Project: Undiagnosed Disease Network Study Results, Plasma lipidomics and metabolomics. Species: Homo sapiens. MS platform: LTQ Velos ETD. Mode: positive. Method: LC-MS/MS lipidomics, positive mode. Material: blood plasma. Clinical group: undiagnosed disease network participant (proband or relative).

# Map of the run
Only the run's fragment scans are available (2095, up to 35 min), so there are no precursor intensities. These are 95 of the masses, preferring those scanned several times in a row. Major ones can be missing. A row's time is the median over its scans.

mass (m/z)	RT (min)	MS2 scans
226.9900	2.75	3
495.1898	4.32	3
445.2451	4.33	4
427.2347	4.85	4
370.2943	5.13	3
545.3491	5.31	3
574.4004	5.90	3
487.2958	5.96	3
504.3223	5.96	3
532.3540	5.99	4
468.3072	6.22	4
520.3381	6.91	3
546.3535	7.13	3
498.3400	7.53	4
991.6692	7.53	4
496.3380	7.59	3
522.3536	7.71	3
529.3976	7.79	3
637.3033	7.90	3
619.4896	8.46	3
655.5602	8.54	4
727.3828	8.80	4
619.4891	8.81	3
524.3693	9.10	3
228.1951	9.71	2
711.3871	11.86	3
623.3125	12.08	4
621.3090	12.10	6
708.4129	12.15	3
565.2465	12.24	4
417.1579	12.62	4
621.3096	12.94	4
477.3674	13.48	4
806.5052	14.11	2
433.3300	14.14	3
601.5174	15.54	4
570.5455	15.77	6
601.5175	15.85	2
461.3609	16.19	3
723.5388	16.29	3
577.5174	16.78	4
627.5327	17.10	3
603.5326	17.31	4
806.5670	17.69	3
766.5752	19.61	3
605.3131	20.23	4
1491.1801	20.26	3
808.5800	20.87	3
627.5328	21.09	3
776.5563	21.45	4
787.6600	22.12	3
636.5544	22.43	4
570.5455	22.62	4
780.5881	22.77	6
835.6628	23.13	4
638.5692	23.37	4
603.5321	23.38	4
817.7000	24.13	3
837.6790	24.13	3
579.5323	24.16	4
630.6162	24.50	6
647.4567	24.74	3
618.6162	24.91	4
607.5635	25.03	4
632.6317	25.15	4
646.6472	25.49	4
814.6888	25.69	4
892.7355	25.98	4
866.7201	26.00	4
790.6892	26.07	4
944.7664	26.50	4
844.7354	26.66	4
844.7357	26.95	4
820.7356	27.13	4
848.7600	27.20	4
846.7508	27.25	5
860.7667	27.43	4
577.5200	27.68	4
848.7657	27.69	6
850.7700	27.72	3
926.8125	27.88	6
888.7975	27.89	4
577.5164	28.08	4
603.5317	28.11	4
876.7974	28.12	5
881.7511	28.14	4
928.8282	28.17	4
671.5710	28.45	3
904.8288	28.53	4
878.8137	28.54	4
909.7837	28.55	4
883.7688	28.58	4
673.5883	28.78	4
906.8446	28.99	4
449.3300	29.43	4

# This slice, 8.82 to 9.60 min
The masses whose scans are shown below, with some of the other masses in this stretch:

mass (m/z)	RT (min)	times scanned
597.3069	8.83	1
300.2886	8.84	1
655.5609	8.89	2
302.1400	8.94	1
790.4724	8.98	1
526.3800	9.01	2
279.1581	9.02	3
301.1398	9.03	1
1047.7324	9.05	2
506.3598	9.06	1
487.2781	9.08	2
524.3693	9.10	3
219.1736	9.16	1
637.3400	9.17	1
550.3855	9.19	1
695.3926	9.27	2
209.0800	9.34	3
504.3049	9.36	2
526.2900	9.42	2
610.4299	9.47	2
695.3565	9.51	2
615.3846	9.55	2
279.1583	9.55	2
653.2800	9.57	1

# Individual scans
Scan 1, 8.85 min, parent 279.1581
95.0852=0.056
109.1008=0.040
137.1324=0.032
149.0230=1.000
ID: Tentatively Dibutyl phthalate, CCCCOC(=O)c1ccccc1C(=O)OCCCC or a related isomer (C16H22O4, [M+H]+). Likely class: Benzene and substituted derivatives.
Annotated peaks: 149.0230: C8H5O3+; 95.0852: C7H11+

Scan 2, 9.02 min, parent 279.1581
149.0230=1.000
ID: Tentatively Dibutyl phthalate, CCCCOC(=O)c1ccccc1C(=O)OCCCC or a related isomer (C16H22O4, [M+H]+). Likely class: Benzene and substituted derivatives.
Annotated peaks: 149.0230: C8H5O3+

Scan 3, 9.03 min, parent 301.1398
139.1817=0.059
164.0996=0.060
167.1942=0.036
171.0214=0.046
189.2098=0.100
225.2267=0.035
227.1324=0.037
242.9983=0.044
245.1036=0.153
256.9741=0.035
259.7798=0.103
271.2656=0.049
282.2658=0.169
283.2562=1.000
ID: Tentative composition C16H22NaO4+. A better scan would help confirm this.

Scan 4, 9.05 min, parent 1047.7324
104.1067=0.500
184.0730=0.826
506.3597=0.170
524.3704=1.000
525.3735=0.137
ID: The ion is C52H109N2O14P2+. Likely class: Glycerophospholipids.
Annotated peaks: 184.0730: C5H15NO4P+; 104.1067: C5H14NO+

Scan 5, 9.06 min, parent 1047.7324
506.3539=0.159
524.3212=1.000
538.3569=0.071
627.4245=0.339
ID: The ion is C52H109N2O14P2+. A better scan would help confirm this. Some main peaks are unassigned, so the spectrum may be mixed.

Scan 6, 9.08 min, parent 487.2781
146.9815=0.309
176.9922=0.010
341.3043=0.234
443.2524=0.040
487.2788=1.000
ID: C23H45NaO7P+; most likely C23H45O7P as [M+Na]+. No structure assigned.
Annotated peaks: 487.2788: precursor; 443.2524: C21H41NaO6P+; 341.3043: C21H41O3+; 146.9815: C2H5NaO4P+
Ranked candidates for C23H45O7P [M+Na]+: CCCCCCCCCCCCCCCCCC(=O)OCC(O)COP1(=O)OCCO1 (in silico) 0.19; something else 0.81

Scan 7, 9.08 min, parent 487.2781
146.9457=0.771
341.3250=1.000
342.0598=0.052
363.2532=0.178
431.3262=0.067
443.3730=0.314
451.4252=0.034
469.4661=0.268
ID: Tentative composition C23H45NaO7P+. A better scan would help confirm this.

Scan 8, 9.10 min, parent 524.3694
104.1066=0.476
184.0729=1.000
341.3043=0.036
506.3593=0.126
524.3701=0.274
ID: LPC 18:0, C26H54NO7P, [M+H]+; lysophosphatidylcholine by its class-specific fragments. Branching and the place of the chain on the backbone are not determined.
Annotated peaks: 524.3701: precursor; 506.3593: C26H53NO6P+; 184.0729: C5H15NO4P+; 104.1066: C5H14NO+

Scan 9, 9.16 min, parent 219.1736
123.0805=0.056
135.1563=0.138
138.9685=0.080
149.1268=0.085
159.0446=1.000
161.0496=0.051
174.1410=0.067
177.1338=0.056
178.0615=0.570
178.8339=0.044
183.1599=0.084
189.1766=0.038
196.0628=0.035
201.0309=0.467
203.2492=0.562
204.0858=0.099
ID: Tentative composition C15H23O+. A better scan would help confirm this. Some main peaks are unassigned, so the spectrum may be mixed.

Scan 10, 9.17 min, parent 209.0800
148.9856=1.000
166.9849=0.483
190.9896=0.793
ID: Tentative composition C11H13O4+. A better scan would help confirm this. Some main peaks are unassigned, so the spectrum may be mixed.

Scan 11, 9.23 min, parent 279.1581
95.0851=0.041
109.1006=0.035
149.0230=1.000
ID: Tentatively Dibutyl phthalate, CCCCOC(=O)c1ccccc1C(=O)OCCCC or a related isomer (C16H22O4, [M+H]+). Likely class: Benzene and substituted derivatives.
Annotated peaks: 149.0230: C8H5O3+; 95.0851: C7H11+

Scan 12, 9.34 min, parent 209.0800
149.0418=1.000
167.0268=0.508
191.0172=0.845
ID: Tentative composition C11H13O4+. A better scan would help confirm this. Some main peaks are unassigned, so the spectrum may be mixed.

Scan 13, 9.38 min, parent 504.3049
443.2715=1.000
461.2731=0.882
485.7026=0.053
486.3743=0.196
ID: The ion is C23H48NNaO7P+. A better scan would help confirm this. Some main peaks are unassigned, so the spectrum may be mixed.

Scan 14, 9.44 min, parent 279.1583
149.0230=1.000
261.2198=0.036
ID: Tentatively Dibutyl phthalate, CCCCOC(=O)c1ccccc1C(=O)OCCCC or a related isomer (C16H22O4, [M+H]+).
Annotated peaks: 149.0230: C8H5O3+

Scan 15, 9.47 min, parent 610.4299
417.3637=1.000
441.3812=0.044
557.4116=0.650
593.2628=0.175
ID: The ion is C34H60NO8+. A better scan would help confirm this.

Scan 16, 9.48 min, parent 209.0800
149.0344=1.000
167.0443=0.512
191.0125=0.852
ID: Tentative composition C11H13O4+. Some main peaks are unassigned, so the spectrum may be mixed.

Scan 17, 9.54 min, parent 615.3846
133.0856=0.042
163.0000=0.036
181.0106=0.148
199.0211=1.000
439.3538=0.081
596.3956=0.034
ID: Tentative composition C34H56NaO8+.
Annotated peaks: 439.3538: C28H48NaO2+; 199.0211: C6H8NaO6+; 181.0106: C6H6NaO5+

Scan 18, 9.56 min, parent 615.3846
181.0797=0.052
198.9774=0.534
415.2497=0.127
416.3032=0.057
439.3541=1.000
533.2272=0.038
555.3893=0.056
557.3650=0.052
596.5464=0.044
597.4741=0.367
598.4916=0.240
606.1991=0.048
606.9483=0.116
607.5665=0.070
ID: Tentative composition C34H56NaO8+.

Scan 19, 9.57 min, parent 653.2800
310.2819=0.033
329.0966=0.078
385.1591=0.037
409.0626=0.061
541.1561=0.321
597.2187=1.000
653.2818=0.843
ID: Mass differences fit C4H8 to 597.2187. Tentative formulas, best first: C36H42N2NaO8+, score 0.12. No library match.

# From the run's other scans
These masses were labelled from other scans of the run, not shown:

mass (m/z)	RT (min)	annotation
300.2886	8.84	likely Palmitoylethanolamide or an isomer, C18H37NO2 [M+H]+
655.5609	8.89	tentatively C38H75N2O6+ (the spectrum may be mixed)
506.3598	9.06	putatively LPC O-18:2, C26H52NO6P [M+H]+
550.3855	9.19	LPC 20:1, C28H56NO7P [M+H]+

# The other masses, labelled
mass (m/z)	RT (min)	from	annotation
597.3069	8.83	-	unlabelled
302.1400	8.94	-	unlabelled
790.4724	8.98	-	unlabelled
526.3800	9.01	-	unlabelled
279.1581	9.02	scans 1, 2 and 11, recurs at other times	tentatively Dibutyl phthalate or an isomer, C16H22O4 [M+H]+, usually a lab contaminant (perhaps background, or a peak's tail)
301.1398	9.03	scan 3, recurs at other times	tentatively C16H22NaO4+ (perhaps background, or a peak's tail)
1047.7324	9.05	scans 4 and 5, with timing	probably [2M+H]+ of the molecule that gives 524.3693 (LPC 18:0)
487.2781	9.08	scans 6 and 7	probably C23H45O7P [M+Na]+
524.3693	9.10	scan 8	LPC 18:0, C26H54NO7P [M+H]+
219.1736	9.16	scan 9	tentatively C15H23O+ (the spectrum may be mixed)
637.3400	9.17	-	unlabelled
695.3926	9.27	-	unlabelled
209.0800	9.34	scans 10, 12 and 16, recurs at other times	tentatively C11H13O4+ (the spectrum may be mixed) (perhaps background, or a peak's tail)
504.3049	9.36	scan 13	probably C23H48NNaO7P+ (the spectrum may be mixed)
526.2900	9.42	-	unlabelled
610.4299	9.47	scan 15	probably C34H60NO8+
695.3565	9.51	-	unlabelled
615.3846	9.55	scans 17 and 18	tentatively C34H56NaO8+
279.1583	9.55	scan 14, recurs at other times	tentatively Dibutyl phthalate or an isomer, C16H22O4 [M+H]+, usually a lab contaminant (perhaps background, or a peak's tail)
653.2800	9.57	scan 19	unlabelled

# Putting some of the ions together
- At 9.10 min, 2 masses probably come from one molecule, LPC 18:0 (C26H54NO7P): 524.3693 [M+H]+ and 1047.7324 [2M+H]+.